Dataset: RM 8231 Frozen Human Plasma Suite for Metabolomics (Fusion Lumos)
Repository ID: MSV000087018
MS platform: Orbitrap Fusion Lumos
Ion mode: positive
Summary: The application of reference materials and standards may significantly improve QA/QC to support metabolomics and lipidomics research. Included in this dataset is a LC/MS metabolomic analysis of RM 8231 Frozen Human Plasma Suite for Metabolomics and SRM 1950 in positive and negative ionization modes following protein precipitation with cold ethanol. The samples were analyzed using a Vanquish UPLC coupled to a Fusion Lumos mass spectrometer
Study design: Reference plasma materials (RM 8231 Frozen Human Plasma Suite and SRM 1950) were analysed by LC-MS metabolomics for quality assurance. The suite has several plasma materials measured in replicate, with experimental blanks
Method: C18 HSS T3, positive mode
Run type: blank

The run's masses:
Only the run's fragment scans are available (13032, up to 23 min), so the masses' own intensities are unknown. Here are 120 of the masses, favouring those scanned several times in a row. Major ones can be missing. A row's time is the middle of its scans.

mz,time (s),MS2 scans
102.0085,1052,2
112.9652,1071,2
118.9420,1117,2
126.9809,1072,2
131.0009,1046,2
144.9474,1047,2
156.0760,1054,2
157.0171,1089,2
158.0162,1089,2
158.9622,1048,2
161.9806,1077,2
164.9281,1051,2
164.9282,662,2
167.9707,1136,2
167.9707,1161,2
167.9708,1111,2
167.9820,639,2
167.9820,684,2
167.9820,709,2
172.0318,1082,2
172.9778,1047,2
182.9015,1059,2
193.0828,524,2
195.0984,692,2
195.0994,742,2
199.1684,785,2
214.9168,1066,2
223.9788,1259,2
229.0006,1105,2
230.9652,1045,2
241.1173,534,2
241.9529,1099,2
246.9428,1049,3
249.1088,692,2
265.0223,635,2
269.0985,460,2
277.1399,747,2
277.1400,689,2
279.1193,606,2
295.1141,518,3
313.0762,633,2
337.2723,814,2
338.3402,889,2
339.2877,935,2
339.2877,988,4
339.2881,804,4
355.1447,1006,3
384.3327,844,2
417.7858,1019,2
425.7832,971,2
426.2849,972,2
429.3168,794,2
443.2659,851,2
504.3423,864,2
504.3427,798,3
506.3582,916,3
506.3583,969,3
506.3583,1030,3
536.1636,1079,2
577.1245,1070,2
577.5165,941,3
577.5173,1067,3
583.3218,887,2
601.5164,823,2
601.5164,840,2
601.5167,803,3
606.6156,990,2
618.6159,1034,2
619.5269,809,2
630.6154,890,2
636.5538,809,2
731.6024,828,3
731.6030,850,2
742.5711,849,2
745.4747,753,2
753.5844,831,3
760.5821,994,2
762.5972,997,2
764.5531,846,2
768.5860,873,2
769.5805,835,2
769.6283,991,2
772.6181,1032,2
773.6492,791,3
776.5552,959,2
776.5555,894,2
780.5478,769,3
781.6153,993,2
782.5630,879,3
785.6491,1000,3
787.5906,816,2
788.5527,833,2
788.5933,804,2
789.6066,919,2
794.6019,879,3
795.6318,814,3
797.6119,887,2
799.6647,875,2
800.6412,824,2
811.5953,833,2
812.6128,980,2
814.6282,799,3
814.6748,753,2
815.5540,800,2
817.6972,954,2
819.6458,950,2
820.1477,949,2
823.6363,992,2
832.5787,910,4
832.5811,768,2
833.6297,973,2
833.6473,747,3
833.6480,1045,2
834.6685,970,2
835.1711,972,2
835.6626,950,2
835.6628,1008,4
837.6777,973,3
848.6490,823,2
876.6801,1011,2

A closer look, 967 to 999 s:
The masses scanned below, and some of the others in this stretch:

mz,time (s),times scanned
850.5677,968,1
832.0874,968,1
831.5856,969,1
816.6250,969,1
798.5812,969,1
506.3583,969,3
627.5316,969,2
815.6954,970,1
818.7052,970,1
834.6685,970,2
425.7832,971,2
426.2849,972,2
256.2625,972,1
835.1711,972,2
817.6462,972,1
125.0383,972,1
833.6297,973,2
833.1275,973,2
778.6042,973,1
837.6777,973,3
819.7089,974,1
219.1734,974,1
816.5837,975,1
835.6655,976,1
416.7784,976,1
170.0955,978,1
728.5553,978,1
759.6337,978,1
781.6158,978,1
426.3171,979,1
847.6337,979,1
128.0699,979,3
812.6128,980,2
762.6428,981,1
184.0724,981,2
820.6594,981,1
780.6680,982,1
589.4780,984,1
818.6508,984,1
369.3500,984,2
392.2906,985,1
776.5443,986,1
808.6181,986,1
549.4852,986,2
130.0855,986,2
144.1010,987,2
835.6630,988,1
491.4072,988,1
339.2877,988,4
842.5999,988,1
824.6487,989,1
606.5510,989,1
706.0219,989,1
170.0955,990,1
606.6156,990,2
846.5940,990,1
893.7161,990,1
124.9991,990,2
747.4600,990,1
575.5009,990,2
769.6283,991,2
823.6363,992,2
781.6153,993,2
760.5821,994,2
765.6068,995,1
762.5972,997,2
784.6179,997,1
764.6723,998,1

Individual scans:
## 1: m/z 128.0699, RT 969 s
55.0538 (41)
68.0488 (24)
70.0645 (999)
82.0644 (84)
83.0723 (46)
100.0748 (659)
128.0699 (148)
Ion formula C6H10NO2+; adduct and structure open.
Candidates for C6H9NO2 [M+H]+, with the chance of each:
- 5,6,7,7a-tetrahydro-3H-pyrrolo[1,2-c][1,3]oxazol-1-one, O=C1OCN2CCCC12 0.21
- other 0.79
Assigned peaks:
- m/z 128.0699 C6H10NO2+ precursor
- m/z 100.0748 C5H10NO+ loss of CO
- m/z 82.0644 C5H8N+ loss of CH2O2
- m/z 70.0645 C4H8N+ loss of C2H2O2
- m/z 55.0538 C4H7+ loss of C2H3NO2

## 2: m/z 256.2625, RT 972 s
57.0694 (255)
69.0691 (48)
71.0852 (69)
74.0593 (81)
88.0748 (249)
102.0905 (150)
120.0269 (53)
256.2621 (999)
[M+H]+ of C16H33NO. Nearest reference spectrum Palmitamide, CCCCCCCCCCCCCCCC(N)=O; the fit is partial, so an isomer is as likely. Lipid shorthand: FA 16:0 amide. Chain, branch and double-bond positions are not determined.
Assigned peaks:
- m/z 256.2621 C16H34NO+ precursor
- m/z 102.0905 C5H12NO+
- m/z 88.0748 C4H10NO+
- m/z 74.0593 C3H8NO+
- m/z 71.0852 C5H11+
- m/z 69.0691 C5H9+
- m/z 57.0694 C4H9+

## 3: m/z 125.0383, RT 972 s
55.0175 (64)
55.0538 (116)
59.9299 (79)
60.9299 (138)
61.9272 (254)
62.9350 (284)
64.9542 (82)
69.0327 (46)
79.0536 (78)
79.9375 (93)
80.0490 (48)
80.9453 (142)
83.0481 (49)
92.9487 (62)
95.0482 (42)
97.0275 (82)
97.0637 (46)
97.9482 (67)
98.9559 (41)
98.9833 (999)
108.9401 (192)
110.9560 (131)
No confident match or formula.

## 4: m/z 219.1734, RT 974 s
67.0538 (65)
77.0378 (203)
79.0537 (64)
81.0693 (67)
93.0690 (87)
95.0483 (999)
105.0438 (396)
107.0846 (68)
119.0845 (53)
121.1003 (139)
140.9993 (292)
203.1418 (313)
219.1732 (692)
Ion formula C15H23O+; adduct and structure open.
Candidates, with the chance of each:
- 3,5-Di-tert-butyl-4-hydroxybenzyl alcohol, CC(C)(C)c1cc(CO)cc(C(C)(C)C)c1O as [M+H-H2O]+ 0.19
- Muurolladie-3-One, CC1=CC2C(CC1=O)C(C)=CCC2C(C)C as [M+H]+ 0.04
- other 0.77
Assigned peaks:
- m/z 219.1732 C15H23O+ precursor
- m/z 203.1418 C14H19O+ loss of CH4
- m/z 121.1003 C9H13+ loss of C6H10O
- m/z 119.0845 C9H11+
- m/z 107.0846 C8H11+
- m/z 95.0483 C6H7O+
- m/z 93.0690 C7H9+
- m/z 81.0693 C6H9+
- m/z 79.0537 C6H7+
- m/z 77.0378 C6H5+
- m/z 67.0538 C5H7+

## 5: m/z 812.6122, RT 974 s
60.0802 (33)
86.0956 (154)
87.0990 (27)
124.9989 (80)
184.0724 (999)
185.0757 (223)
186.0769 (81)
phosphatidylcholine; PC 38:3; C46H86NO8P; [M+H]+.
Assigned peaks:
- m/z 184.0724 C5H15NO4P+
- m/z 124.9989 C2H6O4P+
- m/z 86.0956 C5H12N+

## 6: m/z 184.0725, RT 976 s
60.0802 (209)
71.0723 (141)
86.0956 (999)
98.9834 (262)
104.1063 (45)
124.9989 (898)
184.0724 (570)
Ion formula C5H15NO4P+; adduct and structure open. May be an in-source fragment.
Assigned peaks:
- m/z 184.0724 C5H15NO4P+ precursor
- m/z 124.9989 C2H6O4P+ loss of C3H9N
- m/z 104.1063 C5H14NO+ loss of HPO3
- m/z 98.9834 H4O4P+ loss of C5H11N
- m/z 86.0956 C5H12N+ loss of H3PO4
- m/z 60.0802 C3H10N+

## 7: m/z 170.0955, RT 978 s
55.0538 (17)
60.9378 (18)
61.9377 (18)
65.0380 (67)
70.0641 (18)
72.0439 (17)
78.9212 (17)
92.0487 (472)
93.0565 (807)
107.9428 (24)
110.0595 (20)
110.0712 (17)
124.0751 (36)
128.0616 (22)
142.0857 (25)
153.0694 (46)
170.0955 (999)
Ion formula C12H12N+; adduct and structure open. Likely class: Benzene and substituted derivatives.
Assigned peaks:
- m/z 170.0955 C12H12N+ precursor
- m/z 153.0694 C12H9+ loss of NH3
- m/z 93.0565 C6H7N+•
- m/z 92.0487 C6H6N+ loss of C6H6
- m/z 65.0380 C5H5+

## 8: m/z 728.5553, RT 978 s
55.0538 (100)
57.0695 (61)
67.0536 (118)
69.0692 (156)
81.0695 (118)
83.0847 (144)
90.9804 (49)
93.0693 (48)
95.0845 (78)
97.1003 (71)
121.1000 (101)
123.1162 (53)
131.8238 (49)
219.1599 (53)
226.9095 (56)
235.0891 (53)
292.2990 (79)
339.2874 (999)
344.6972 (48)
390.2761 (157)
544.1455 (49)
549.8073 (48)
Ion formula C41H79NO7P+; adduct and structure open. Likely class: Glycerophospholipids.
Assigned peaks:
- m/z 390.2761 C27H36NO+
- m/z 339.2874 C21H39O3+
- m/z 123.1162 C9H15+
- m/z 121.1000 C9H13+
- m/z 97.1003 C7H13+
- m/z 95.0845 C7H11+
- m/z 93.0693 C7H9+
- m/z 83.0847 C6H11+
- m/z 81.0695 C6H9+
- m/z 69.0692 C5H9+
- m/z 67.0536 C5H7+
- m/z 57.0695 C4H9+
- m/z 55.0538 C4H7+

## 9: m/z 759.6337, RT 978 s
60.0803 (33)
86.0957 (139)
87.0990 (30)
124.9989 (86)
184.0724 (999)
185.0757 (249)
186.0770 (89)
sphingomyelin; SM 38:1;O2; C43H87N2O6P; [M+H]+.
Assigned peaks:
- m/z 184.0724 C5H15NO4P+
- m/z 124.9989 C2H6O4P+
- m/z 86.0957 C5H12N+

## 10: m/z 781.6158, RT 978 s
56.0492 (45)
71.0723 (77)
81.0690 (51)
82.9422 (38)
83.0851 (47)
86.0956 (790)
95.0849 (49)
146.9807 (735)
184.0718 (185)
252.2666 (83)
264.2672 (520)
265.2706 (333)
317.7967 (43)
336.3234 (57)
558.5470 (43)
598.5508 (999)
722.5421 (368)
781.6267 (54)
Elutes with scan 9, and the two masses fit one molecule, C43H87N2O6P, as [M+H]+ there and [M+Na]+ here. [M+Na]+ of SM 38:1;O2, C43H87N2O6P.
Assigned peaks:
- m/z 722.5421 C40H78NNaO6P+ loss of C3H9N
- m/z 336.3234 C22H42NO+
- m/z 264.2672 C18H34N+
- m/z 252.2666 C17H34N+
- m/z 146.9807 C2H5NaO4P+
- m/z 95.0849 C7H11+
- m/z 86.0956 C5H12N+
- m/z 83.0851 C6H11+
- m/z 81.0690 C6H9+
- m/z 56.0492 C3H6N+

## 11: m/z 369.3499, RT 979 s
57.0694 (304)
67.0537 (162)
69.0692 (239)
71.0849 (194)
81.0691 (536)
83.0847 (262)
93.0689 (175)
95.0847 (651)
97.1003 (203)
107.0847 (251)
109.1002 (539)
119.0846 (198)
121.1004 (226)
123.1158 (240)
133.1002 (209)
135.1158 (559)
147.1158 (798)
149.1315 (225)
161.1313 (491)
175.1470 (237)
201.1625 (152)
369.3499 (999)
Ion formula C27H45+; adduct and structure open. Likely class: Steroids and steroid derivatives.
Assigned peaks:
- m/z 369.3499 C27H45+ precursor
- m/z 201.1625 C15H21+
- m/z 175.1470 C13H19+
- m/z 161.1313 C12H17+
- m/z 149.1315 C11H17+
- m/z 147.1158 C11H15+
- m/z 135.1158 C10H15+
- m/z 133.1002 C10H13+
- m/z 123.1158 C9H15+
- m/z 121.1004 C9H13+
- m/z 119.0846 C9H11+
- m/z 109.1002 C8H13+
- m/z 107.0847 C8H11+
- m/z 97.1003 C7H13+
- m/z 95.0847 C7H11+
- m/z 93.0689 C7H9+
- m/z 83.0847 C6H11+
- m/z 81.0691 C6H9+
- m/z 71.0849 C5H11+
- m/z 69.0692 C5H9+
- m/z 67.0537 C5H7+
- m/z 57.0694 C4H9+

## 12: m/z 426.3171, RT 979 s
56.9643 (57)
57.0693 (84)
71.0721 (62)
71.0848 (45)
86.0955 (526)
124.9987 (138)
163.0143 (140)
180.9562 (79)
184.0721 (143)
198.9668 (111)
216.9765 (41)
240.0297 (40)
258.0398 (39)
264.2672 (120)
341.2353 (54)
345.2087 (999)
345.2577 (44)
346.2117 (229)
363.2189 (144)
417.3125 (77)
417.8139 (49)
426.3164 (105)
Small ions: 86.0955 C5H12N+, 57.0693 C4H9+.

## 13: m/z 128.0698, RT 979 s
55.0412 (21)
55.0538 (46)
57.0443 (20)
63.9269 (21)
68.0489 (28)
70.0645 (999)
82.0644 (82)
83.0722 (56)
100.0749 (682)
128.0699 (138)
Ion formula C6H10NO2+; adduct and structure open.
Candidates for C6H9NO2 [M+H]+, with the chance of each:
- 5,6,7,7a-tetrahydro-3H-pyrrolo[1,2-c][1,3]oxazol-1-one, O=C1OCN2CCCC12 0.21
- other 0.79
Assigned peaks:
- m/z 128.0699 C6H10NO2+ precursor
- m/z 100.0749 C5H10NO+ loss of CO
- m/z 82.0644 C5H8N+ loss of CH2O2
- m/z 70.0645 C4H8N+ loss of C2H2O2
- m/z 55.0538 C4H7+ loss of C2H3NO2

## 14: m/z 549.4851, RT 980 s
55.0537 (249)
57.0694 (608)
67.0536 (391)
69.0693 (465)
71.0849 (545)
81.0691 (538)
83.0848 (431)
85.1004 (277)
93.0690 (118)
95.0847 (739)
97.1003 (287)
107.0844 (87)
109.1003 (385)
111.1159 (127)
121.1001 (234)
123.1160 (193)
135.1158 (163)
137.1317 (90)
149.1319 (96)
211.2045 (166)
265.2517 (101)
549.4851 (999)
Ion formula C35H65O4+; adduct and structure open.
Assigned peaks:
- m/z 549.4851 C35H65O4+ precursor
- m/z 211.2045 C14H27O+
- m/z 149.1319 C11H17+
- m/z 137.1317 C10H17+
- m/z 135.1158 C10H15+
- m/z 123.1160 C9H15+
- m/z 121.1001 C9H13+
- m/z 111.1159 C8H15+
- m/z 109.1003 C8H13+
- m/z 107.0844 C8H11+
- m/z 97.1003 C7H13+
- m/z 95.0847 C7H11+
- m/z 93.0690 C7H9+
- m/z 85.1004 C6H13+
- m/z 83.0848 C6H11+
- m/z 81.0691 C6H9+
- m/z 71.0849 C5H11+
- m/z 69.0693 C5H9+
- m/z 67.0536 C5H7+
- m/z 57.0694 C4H9+
- m/z 55.0537 C4H7+

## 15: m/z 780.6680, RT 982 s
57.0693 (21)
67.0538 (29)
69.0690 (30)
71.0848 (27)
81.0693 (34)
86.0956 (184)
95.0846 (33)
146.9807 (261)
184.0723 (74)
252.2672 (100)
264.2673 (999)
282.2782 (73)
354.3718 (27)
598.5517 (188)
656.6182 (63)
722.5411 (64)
C47H90NO7+; most likely C47H91NO8 as [M+H-H2O]+. No structure assigned.
Assigned peaks:
- m/z 264.2673 C18H34N+
- m/z 252.2672 C17H34N+
- m/z 86.0956 C5H12N+

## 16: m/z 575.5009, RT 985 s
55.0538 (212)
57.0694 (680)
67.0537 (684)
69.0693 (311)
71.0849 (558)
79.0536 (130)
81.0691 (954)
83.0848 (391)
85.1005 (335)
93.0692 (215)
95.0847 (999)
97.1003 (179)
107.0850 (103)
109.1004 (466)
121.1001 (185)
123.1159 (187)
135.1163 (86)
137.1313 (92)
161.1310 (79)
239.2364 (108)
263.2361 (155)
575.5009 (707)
C37H67O4+; most likely C37H68O5 as [M+H-H2O]+. No structure assigned.
Assigned peaks:
- m/z 575.5009 C37H67O4+ precursor
- m/z 161.1310 C12H17+
- m/z 137.1313 C10H17+
- m/z 135.1163 C10H15+
- m/z 123.1159 C9H15+
- m/z 121.1001 C9H13+
- m/z 109.1004 C8H13+
- m/z 107.0850 C8H11+
- m/z 97.1003 C7H13+
- m/z 95.0847 C7H11+
- m/z 93.0692 C7H9+
- m/z 85.1005 C6H13+
- m/z 83.0848 C6H11+
- m/z 81.0691 C6H9+
- m/z 79.0536 C6H7+
- m/z 71.0849 C5H11+
- m/z 69.0693 C5H9+
- m/z 67.0537 C5H7+
- m/z 57.0694 C4H9+
- m/z 55.0538 C4H7+

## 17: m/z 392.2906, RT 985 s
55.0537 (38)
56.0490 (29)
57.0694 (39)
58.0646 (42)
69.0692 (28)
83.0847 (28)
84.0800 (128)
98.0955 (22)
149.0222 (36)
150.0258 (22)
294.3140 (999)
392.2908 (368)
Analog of *NC(COP(=O)(O)O)C(=O)O with * = one 18:1 alkyl chain; mass difference -43.9898, -CO2. That gives C20H42NO4P ([M+H]+). The link is tentative.
Assigned peaks:
- m/z 392.2908 C20H43NO4P+ precursor
- m/z 294.3140 C20H40N+ loss of H3PO4
- m/z 98.0955 C6H12N+
- m/z 83.0847 C6H11+
- m/z 69.0692 C5H9+
- m/z 58.0646 C3H8N+
- m/z 57.0694 C4H9+

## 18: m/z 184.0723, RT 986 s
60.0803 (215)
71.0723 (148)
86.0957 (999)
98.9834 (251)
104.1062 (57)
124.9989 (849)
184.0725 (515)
Ion formula C5H15NO4P+; adduct and structure open.
Assigned peaks:
- m/z 184.0725 C5H15NO4P+ precursor
- m/z 124.9989 C2H6O4P+ loss of C3H9N
- m/z 104.1062 C5H14NO+ loss of HPO3
- m/z 98.9834 H4O4P+ loss of C5H11N
- m/z 86.0957 C5H12N+ loss of H3PO4
- m/z 60.0803 C3H10N+

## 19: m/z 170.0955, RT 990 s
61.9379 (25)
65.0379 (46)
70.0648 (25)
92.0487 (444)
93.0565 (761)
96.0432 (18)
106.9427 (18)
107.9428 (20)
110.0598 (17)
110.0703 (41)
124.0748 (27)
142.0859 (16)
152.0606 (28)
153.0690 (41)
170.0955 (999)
Ion formula C12H12N+; adduct and structure open.
Assigned peaks:
- m/z 170.0955 C12H12N+ precursor
- m/z 153.0690 C12H9+ loss of NH3
- m/z 93.0565 C6H7N+•
- m/z 92.0487 C6H6N+ loss of C6H6
- m/z 65.0379 C5H5+

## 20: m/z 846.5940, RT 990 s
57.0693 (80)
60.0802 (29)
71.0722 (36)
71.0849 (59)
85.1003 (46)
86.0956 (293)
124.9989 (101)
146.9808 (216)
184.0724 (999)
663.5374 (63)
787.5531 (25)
C49H85NO8P+; most likely C49H84NO8P as [M+H]+. No structure assigned.
Assigned peaks:
- m/z 184.0724 C5H15NO4P+
- m/z 124.9989 C2H6O4P+
- m/z 86.0956 C5H12N+
- m/z 85.1003 C6H13+
- m/z 71.0849 C5H11+
- m/z 57.0693 C4H9+

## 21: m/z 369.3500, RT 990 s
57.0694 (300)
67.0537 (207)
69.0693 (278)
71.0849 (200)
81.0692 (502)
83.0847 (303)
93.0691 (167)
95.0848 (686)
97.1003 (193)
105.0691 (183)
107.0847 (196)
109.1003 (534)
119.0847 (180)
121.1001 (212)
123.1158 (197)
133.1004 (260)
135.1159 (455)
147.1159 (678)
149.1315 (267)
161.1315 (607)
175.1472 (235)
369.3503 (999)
Ion formula C27H45+; adduct and structure open.
Assigned peaks:
- m/z 369.3503 C27H45+ precursor
- m/z 175.1472 C13H19+
- m/z 161.1315 C12H17+
- m/z 149.1315 C11H17+
- m/z 147.1159 C11H15+
- m/z 135.1159 C10H15+
- m/z 133.1004 C10H13+
- m/z 123.1158 C9H15+
- m/z 121.1001 C9H13+
- m/z 119.0847 C9H11+
- m/z 109.1003 C8H13+
- m/z 107.0847 C8H11+
- m/z 105.0691 C8H9+
- m/z 97.1003 C7H13+
- m/z 95.0848 C7H11+
- m/z 93.0691 C7H9+
- m/z 83.0847 C6H11+
- m/z 81.0692 C6H9+
- m/z 71.0849 C5H11+
- m/z 69.0693 C5H9+
- m/z 67.0537 C5H7+
- m/z 57.0694 C4H9+

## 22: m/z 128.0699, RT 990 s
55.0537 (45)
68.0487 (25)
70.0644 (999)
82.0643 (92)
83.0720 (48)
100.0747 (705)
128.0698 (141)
Ion formula C6H10NO2+; adduct and structure open.
Candidates for C6H9NO2 [M+H]+, with the chance of each:
- 5,6,7,7a-tetrahydro-3H-pyrrolo[1,2-c][1,3]oxazol-1-one, O=C1OCN2CCCC12 0.21
- other 0.79
Assigned peaks:
- m/z 128.0698 C6H10NO2+ precursor
- m/z 100.0747 C5H10NO+ loss of CO
- m/z 82.0643 C5H8N+ loss of CH2O2
- m/z 70.0644 C4H8N+ loss of C2H2O2
- m/z 55.0537 C4H7+ loss of C2H3NO2

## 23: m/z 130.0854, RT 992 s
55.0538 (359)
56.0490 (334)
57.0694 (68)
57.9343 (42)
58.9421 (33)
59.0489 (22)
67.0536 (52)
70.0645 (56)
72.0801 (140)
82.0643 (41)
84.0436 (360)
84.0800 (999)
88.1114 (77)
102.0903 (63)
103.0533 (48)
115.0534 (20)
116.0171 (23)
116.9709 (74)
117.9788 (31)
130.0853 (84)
Ion formula C6H12NO2+; adduct and structure open.
Assigned peaks:
- m/z 130.0853 C6H12NO2+ precursor
- m/z 102.0903 C5H12NO+ loss of CO
- m/z 84.0800 C5H10N+ loss of CH2O2
- m/z 84.0436 C4H6NO+ loss of C2H6O
- m/z 82.0643 C5H8N+ loss of CH4O2
- m/z 72.0801 C4H10N+ loss of C2H2O2
- m/z 70.0645 C4H8N+ loss of C2H4O2
- m/z 67.0536 C5H7+ loss of CH5NO2
- m/z 57.0694 C4H9+ loss of C2H3NO2
- m/z 56.0490 C3H6N+ loss of C3H6O2
- m/z 55.0538 C4H7+ loss of C2H5NO2

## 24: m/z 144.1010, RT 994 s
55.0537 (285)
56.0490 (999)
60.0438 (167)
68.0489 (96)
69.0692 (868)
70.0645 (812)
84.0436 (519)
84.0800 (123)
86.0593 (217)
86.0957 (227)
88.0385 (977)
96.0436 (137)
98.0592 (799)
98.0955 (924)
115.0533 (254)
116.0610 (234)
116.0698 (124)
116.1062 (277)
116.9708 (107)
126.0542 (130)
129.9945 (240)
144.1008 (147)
Ion formula C7H14NO2+; adduct and structure open.
Assigned peaks:
- m/z 144.1008 C7H14NO2+ precursor
- m/z 116.1062 C6H14NO+ loss of CO
- m/z 116.0698 C5H10NO2+ loss of C2H4
- m/z 98.0955 C6H12N+ loss of CH2O2
- m/z 98.0592 C5H8NO+ loss of C2H6O
- m/z 96.0436 C5H6NO+
- m/z 88.0385 C3H6NO2+ loss of C4H8
- m/z 86.0957 C5H12N+ loss of C2H2O2
- m/z 86.0593 C4H8NO+ loss of C3H6O
- m/z 84.0800 C5H10N+ loss of C2H4O2
- m/z 84.0436 C4H6NO+ loss of C3H8O
- m/z 70.0645 C4H8N+ loss of C3H6O2
- m/z 69.0692 C5H9+ loss of C2H5NO2
- m/z 68.0489 C4H6N+ loss of C3H8O2
- m/z 60.0438 C2H6NO+ loss of C5H8O
- m/z 56.0490 C3H6N+ loss of C4H8O2
- m/z 55.0537 C4H7+ loss of C3H7NO2

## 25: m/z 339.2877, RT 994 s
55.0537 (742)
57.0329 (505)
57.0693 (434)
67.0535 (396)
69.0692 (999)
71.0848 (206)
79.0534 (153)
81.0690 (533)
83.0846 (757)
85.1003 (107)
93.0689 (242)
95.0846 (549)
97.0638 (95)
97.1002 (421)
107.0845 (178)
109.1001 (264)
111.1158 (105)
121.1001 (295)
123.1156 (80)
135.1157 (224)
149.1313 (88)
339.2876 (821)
Ion formula C21H39O3+; adduct and structure open. Likely class: Glycerolipids.
Assigned peaks:
- m/z 339.2876 C21H39O3+ precursor
- m/z 149.1313 C11H17+
- m/z 135.1157 C10H15+
- m/z 123.1156 C9H15+
- m/z 121.1001 C9H13+
- m/z 111.1158 C8H15+
- m/z 109.1001 C8H13+
- m/z 107.0845 C8H11+
- m/z 97.1002 C7H13+
- m/z 97.0638 C6H9O+
- m/z 95.0846 C7H11+
- m/z 93.0689 C7H9+
- m/z 85.1003 C6H13+
- m/z 83.0846 C6H11+
- m/z 81.0690 C6H9+
- m/z 79.0534 C6H7+
- m/z 71.0848 C5H11+
- m/z 69.0692 C5H9+
- m/z 67.0535 C5H7+
- m/z 57.0693 C4H9+
- m/z 57.0329 C3H5O+
- m/z 55.0537 C4H7+

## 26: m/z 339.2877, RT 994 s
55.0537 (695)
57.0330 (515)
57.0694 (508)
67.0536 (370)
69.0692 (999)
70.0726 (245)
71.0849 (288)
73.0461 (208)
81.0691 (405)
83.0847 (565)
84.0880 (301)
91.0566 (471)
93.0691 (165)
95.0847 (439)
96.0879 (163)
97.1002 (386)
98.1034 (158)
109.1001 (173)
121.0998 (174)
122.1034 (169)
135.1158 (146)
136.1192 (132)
Ion formula C21H39O3+; adduct and structure open.
Assigned peaks:
- m/z 135.1158 C10H15+
- m/z 121.0998 C9H13+
- m/z 109.1001 C8H13+
- m/z 97.1002 C7H13+
- m/z 95.0847 C7H11+
- m/z 93.0691 C7H9+
- m/z 83.0847 C6H11+
- m/z 81.0691 C6H9+
- m/z 71.0849 C5H11+
- m/z 69.0692 C5H9+
- m/z 67.0536 C5H7+
- m/z 57.0694 C4H9+
- m/z 57.0330 C3H5O+
- m/z 55.0537 C4H7+

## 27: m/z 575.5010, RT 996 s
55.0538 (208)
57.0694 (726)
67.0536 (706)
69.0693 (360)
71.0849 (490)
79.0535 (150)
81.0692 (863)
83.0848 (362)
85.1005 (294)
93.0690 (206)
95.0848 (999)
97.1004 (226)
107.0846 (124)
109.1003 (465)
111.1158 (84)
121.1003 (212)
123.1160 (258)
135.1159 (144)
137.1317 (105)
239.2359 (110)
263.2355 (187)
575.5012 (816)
C37H67O4+; most likely C37H68O5 as [M+H-H2O]+. No structure assigned.
Assigned peaks:
- m/z 575.5012 C37H67O4+ precursor
- m/z 263.2355 C18H31O+
- m/z 239.2359 C16H31O+
- m/z 137.1317 C10H17+
- m/z 135.1159 C10H15+
- m/z 123.1160 C9H15+
- m/z 121.1003 C9H13+
- m/z 111.1158 C8H15+
- m/z 109.1003 C8H13+
- m/z 107.0846 C8H11+
- m/z 97.1004 C7H13+
- m/z 95.0848 C7H11+
- m/z 93.0690 C7H9+
- m/z 85.1005 C6H13+
- m/z 83.0848 C6H11+
- m/z 81.0692 C6H9+
- m/z 79.0535 C6H7+
- m/z 71.0849 C5H11+
- m/z 69.0693 C5H9+
- m/z 67.0536 C5H7+
- m/z 57.0694 C4H9+
- m/z 55.0538 C4H7+

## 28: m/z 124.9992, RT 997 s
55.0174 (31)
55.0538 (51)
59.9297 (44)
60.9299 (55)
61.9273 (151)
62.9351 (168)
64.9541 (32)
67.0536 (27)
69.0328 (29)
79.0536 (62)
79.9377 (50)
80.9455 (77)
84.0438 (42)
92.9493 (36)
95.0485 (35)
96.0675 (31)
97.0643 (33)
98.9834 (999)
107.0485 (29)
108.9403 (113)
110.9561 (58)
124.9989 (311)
Ion formula C2H6O4P+; adduct and structure open. May be an in-source fragment.
Assigned peaks:
- m/z 124.9989 C2H6O4P+ precursor
- m/z 98.9834 H4O4P+ loss of C2H2

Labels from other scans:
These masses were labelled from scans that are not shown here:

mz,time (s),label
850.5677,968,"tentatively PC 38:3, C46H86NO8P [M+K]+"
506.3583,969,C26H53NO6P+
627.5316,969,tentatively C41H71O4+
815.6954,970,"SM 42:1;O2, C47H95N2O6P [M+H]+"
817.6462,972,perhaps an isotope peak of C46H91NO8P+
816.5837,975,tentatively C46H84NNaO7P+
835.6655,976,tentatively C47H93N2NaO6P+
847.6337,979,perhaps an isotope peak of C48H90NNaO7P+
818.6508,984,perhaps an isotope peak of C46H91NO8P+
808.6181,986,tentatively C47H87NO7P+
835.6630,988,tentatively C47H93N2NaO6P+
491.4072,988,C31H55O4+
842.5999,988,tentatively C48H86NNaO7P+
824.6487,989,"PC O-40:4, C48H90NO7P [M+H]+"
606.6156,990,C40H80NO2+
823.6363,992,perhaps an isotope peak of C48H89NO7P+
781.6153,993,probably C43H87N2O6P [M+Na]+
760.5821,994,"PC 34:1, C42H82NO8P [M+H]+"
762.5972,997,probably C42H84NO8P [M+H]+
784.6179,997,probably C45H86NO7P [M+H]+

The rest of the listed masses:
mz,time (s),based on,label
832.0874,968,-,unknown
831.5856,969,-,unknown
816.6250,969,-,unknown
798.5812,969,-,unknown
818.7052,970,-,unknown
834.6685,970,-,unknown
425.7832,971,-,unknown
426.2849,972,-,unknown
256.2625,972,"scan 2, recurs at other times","tentatively Palmitamide or an isomer, C16H33NO [M+H]+, usually a lab contaminant (perhaps background, or a peak's tail)"
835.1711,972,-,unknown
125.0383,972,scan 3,unknown
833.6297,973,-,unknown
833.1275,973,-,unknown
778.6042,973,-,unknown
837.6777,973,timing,probably [M+Na]+ of the molecule that gives 815.6954 (SM 42:1;O2)
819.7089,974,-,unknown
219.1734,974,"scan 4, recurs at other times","C15H23O+ (perhaps background, or a peak's tail)"
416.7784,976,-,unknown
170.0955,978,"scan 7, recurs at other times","C12H12N+ (perhaps background, or a peak's tail)"
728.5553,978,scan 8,C41H79NO7P+
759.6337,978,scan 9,"SM 38:1;O2, C43H87N2O6P [M+H]+"
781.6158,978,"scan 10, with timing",probably [M+Na]+ of the molecule that gives 759.6337 (SM 38:1;O2)
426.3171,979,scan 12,unknown
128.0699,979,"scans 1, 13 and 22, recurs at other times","C6H10NO2+ (perhaps background, or a peak's tail)"
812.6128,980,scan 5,"PC 38:3, C46H86NO8P [M+H]+"
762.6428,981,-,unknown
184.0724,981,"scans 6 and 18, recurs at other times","C5H15NO4P+ (perhaps background, or a peak's tail)"
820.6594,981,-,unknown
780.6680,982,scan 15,probably C47H91NO8 [M+H-H2O]+
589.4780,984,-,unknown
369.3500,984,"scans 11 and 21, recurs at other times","C27H45+ (perhaps background, or a peak's tail)"
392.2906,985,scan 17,probably C20H42NO4P [M+H]+
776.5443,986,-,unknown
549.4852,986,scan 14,C35H65O4+
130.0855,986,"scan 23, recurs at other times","C6H12NO2+ (perhaps background, or a peak's tail)"
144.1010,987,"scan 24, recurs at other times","C7H14NO2+ (perhaps background, or a peak's tail)"
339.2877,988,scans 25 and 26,C21H39O3+
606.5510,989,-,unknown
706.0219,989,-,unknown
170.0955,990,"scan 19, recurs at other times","C12H12N+ (perhaps background, or a peak's tail)"
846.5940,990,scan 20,probably C49H84NO8P [M+H]+
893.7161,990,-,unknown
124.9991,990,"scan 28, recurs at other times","probably C2H6O4P+ (perhaps background, or a peak's tail)"
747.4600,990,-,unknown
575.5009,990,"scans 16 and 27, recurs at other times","probably C37H68O5 [M+H-H2O]+ (perhaps background, or a peak's tail)"
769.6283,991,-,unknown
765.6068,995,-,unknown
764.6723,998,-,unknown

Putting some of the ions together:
- At 970 s, 2 masses probably come from one molecule, SM 42:1;O2 (C47H95N2O6P): 815.6954 [M+H]+ and 837.6777 [M+Na]+.
- At 978 s, 2 masses probably come from one molecule, SM 38:1;O2 (C43H87N2O6P): 759.6337 [M+H]+ and 781.6158 [M+Na]+.